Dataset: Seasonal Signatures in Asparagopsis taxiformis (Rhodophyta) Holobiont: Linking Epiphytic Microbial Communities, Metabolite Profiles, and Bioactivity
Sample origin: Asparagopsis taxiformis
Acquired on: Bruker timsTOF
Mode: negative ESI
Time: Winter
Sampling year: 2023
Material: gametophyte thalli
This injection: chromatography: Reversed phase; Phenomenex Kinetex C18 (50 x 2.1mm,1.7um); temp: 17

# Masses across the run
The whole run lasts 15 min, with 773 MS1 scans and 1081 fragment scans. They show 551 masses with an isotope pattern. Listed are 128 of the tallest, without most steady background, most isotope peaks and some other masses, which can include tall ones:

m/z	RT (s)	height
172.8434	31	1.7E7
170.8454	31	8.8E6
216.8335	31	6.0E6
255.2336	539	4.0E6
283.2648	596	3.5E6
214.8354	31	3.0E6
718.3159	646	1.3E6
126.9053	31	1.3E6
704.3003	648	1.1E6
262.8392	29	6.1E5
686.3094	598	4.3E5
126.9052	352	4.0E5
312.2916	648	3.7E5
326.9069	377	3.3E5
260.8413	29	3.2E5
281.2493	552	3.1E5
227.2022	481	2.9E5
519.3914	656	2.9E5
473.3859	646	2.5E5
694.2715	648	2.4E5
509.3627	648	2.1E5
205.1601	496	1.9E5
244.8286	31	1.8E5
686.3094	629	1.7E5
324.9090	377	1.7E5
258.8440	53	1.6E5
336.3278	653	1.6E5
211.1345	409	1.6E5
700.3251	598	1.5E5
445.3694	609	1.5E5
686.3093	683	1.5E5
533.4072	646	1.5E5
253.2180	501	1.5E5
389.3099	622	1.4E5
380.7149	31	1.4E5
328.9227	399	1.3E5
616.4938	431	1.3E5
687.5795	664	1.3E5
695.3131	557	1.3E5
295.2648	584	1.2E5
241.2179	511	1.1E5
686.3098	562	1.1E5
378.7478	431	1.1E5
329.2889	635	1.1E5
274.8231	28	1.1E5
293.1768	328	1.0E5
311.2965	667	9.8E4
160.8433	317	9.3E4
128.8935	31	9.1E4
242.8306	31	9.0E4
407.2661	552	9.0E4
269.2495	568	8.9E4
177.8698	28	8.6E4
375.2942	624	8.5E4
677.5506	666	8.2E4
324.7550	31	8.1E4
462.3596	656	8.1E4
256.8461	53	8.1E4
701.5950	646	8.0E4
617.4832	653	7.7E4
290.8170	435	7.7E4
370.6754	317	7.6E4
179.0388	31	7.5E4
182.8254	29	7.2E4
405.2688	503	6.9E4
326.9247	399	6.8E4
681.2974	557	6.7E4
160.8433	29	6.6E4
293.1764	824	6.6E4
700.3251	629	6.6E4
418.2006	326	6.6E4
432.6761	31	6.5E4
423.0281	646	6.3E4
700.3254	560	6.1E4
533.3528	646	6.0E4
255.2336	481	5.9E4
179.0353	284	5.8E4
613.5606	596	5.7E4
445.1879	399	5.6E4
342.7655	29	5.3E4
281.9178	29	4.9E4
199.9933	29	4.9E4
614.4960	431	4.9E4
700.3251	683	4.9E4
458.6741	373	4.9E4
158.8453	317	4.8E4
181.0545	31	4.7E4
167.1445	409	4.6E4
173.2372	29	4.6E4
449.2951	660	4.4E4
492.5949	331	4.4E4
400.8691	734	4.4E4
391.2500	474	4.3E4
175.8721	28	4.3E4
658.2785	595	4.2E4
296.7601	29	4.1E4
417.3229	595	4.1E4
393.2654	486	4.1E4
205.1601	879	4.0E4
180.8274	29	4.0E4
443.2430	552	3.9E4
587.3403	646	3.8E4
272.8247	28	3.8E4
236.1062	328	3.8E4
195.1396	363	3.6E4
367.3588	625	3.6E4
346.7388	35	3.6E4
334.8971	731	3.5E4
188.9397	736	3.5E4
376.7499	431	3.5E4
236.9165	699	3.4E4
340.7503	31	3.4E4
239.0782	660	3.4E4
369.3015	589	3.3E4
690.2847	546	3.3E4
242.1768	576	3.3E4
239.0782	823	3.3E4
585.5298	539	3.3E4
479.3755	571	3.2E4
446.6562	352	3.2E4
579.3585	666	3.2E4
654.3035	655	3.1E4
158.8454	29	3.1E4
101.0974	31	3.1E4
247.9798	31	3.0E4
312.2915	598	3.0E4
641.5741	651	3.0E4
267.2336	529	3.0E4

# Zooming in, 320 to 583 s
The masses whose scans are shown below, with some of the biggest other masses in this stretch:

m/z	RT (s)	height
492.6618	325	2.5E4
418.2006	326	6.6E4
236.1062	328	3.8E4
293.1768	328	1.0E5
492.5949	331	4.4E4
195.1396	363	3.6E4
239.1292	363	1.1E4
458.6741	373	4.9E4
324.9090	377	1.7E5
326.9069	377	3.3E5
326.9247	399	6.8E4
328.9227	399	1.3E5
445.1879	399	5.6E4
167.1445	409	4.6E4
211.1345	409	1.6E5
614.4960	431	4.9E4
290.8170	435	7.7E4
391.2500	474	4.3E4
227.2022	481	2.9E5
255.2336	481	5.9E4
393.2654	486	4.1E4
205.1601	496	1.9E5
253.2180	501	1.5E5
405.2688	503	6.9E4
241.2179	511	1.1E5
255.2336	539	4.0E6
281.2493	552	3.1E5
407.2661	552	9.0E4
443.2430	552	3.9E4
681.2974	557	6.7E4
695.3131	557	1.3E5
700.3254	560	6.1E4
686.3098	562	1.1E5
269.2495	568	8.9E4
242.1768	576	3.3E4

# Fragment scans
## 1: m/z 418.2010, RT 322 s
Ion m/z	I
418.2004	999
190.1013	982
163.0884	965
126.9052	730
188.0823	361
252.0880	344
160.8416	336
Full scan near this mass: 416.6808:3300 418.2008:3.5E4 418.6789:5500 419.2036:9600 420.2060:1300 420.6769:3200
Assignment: Composition C22H24N7O2-; not identified further. This scan alone may not settle the call.

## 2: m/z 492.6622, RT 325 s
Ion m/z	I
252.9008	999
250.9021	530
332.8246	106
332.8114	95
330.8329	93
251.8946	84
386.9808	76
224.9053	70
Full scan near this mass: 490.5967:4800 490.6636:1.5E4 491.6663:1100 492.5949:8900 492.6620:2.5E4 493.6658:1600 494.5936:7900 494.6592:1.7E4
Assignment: Likely inorganic or metal-containing ion.

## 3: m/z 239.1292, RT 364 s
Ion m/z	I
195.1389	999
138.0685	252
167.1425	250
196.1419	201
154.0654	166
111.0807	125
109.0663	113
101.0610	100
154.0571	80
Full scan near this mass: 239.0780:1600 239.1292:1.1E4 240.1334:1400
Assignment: Ion C13H19O4-, likely [M-H]- of C13H20O4; structure open.
Annotated peaks:
195.1389: C12H19O2- (loss of CO2)
138.0685: C8H10O2-•
111.0807: C7H11O-
109.0663: C7H9O-
101.0610: C5H9O2-
Chance of each structure for C13H20O4 [M-H]-:
CC(C)CC(=O)C1=C(O)C(CC(C)C)OC1=O, p=7%
CC(C)(C)C(=O)C1(O)OC(=O)C=C1C(C)(C)C (in silico), p=7%
something else, p=86%

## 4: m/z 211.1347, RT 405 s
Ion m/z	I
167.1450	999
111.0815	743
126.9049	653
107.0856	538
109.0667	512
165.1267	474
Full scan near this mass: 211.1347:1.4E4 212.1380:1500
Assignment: Composition C12H19O3-; not identified further.
Annotated peaks:
167.1450: C11H19O- (loss of CO2)
111.0815: C7H11O-
109.0667: C7H9O-

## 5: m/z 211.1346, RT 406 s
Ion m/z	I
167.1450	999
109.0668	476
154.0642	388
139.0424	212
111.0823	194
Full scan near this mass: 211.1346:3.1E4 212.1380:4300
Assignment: Composition C12H19O3-; not identified further.
Annotated peaks:
167.1450: C11H19O- (loss of CO2)
154.0642: C8H10O3-•
111.0823: C7H11O-
109.0668: C7H9O-

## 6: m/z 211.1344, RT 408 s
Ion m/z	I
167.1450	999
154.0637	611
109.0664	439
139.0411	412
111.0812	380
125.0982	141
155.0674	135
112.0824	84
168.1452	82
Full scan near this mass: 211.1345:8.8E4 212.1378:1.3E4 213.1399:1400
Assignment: Composition C12H19O3-; not identified further.
Annotated peaks:
167.1450: C11H19O- (loss of CO2)
154.0637: C8H10O3-•
139.0411: C7H7O3- (loss of C5H12)
125.0982: C8H13O- (loss of C4H6O2)
111.0812: C7H11O-
109.0664: C7H9O-

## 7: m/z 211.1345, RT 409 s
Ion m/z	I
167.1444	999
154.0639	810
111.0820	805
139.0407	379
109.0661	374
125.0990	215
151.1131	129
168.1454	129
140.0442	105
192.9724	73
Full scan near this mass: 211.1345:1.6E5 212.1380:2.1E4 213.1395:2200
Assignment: Composition C12H19O3-; not identified further.
Annotated peaks:
167.1444: C11H19O- (loss of CO2)
154.0639: C8H10O3-•
151.1131: C10H15O- (loss of C2H4O2)
139.0407: C7H7O3- (loss of C5H12)
111.0820: C7H11O-
109.0661: C7H9O-

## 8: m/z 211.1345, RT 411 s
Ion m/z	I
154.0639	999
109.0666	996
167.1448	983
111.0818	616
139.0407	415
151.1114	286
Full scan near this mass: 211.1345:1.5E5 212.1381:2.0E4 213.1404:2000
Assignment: Composition C12H19O3-; not identified further.
Annotated peaks:
167.1448: C11H19O- (loss of CO2)
154.0639: C8H10O3-•
139.0407: C7H7O3- (loss of C5H12)
111.0818: C7H11O-
109.0666: C7H9O-

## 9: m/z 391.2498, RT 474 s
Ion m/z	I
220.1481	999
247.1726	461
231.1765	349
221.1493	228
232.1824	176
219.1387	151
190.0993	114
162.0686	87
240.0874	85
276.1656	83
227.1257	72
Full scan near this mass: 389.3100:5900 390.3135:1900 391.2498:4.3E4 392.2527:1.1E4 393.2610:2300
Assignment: Tentative composition C23H35O5-.

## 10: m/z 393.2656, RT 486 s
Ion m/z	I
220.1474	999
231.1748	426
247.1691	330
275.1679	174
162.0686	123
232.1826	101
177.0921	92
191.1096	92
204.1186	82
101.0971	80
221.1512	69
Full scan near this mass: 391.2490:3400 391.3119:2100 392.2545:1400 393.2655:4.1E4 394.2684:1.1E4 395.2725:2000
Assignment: Tentative composition C23H37O5-.
Annotated peaks:
232.1826: C16H24O-•
231.1748: C16H23O-
220.1474: C14H20O2-•
177.0921: C11H13O2-
162.0686: C10H10O2-•
101.0971: C6H13O-

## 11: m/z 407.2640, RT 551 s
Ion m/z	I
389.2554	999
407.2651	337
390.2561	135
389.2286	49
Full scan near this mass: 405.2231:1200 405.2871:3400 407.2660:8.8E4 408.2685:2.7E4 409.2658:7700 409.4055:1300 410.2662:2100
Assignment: Composition C20H39O8-; not identified further. This scan alone may not settle the call.
Annotated peaks:
407.2651: C20H39O8- (precursor)
389.2554: C20H37O7- (loss of H2O)

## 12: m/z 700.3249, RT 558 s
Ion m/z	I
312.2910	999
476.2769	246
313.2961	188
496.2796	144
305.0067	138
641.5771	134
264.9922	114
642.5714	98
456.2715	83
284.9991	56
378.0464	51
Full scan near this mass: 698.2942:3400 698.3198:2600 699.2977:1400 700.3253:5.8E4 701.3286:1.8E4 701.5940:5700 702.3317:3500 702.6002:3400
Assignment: Formula: undetermined. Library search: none.

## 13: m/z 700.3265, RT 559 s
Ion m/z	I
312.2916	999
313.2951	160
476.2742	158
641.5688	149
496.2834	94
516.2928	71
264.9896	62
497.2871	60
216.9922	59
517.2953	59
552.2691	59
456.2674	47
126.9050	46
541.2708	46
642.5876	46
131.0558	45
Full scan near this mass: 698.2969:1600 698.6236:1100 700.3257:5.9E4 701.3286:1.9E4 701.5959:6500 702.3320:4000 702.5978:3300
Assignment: Level 4: C34H45F2N7O7 | [M-H]-.
Annotated peaks:
476.2742: C26H36F2N3O3-
312.2916: C19H38NO2-
216.9922: C3H3F2N2O7-

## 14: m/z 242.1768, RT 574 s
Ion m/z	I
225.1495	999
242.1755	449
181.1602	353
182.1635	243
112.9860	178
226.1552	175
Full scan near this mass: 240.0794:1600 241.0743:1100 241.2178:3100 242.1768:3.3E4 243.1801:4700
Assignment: Ion C13H24NO3-, likely [M-H]- of C13H25NO3; structure open.
Annotated peaks:
242.1755: C13H24NO3- (precursor)
225.1495: C13H21O3- (loss of NH3)
181.1602: C12H21O- (loss of CH3NO2)
Chance of each structure for C13H25NO3 [M-H]-:
13-amino-13-oxotridecanoic acid, NC(=O)CCCCCCCCCCCC(=O)O (in silico), p=18%
something else, p=82%

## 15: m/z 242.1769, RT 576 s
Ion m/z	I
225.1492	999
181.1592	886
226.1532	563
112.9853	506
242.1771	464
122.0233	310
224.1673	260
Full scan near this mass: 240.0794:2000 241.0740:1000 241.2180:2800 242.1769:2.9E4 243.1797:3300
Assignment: Composition C13H24NO3-; not identified further. This scan alone may not settle the call.
Annotated peaks:
242.1771: C13H24NO3- (precursor)
225.1492: C13H21O3- (loss of NH3)
181.1592: C12H21O- (loss of CH3NO2)
Chance of each structure for C13H25NO3 [M-H]-:
Val-C8:0, CCCCCCCC(=O)NC(C(=O)O)C(C)C, p=10%
2-amino-8-oxotridecanoic acid, CCCCCC(=O)CCCCCC(N)C(=O)O, p=4%
2-amino-4-oxotridecanoic acid, CCCCCCCCCC(=O)CC(N)C(=O)O, p=3%
something else, p=83%

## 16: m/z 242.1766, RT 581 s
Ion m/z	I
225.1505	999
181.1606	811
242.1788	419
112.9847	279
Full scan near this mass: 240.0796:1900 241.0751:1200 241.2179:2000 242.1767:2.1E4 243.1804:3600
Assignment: Ion C13H24NO3-, likely [M-H]- of C13H25NO3; structure open. Likely class: Fatty Acyls.
Annotated peaks:
242.1788: C13H24NO3- (precursor)
225.1505: C13H21O3- (loss of NH3)
181.1606: C12H21O- (loss of CH3NO2)
Chance of each structure for C13H25NO3 [M-H]-:
13-amino-13-oxotridecanoic acid, NC(=O)CCCCCCCCCCCC(=O)O (in silico), p=18%
something else, p=82%

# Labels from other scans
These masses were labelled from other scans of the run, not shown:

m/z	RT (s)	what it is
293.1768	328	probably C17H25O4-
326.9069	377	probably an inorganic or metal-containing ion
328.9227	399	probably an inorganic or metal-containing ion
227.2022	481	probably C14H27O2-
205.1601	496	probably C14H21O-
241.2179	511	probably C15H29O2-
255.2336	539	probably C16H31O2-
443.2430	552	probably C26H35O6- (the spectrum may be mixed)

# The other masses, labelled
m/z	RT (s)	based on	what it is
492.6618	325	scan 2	probably an inorganic or metal-containing ion
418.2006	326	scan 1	probably C22H24N7O2-
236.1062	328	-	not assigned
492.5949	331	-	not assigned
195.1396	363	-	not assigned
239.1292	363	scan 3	probably C13H20O4 [M-H]-
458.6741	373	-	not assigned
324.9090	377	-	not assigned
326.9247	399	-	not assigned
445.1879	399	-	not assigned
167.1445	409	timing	probably an in-source fragment of the molecule that gives 211.1345 (C12H19O3-)
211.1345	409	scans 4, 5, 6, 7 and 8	C12H19O3-
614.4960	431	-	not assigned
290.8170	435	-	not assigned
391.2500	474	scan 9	tentatively C23H35O5-
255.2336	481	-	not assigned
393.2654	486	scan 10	tentatively C23H37O5-
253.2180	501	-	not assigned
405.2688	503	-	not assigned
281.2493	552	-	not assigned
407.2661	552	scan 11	probably C20H39O8-
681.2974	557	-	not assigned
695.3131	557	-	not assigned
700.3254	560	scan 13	probably C34H45F2N7O7 [M-H]-
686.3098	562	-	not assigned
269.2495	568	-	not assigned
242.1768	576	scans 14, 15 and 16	probably C13H25NO3 [M-H]-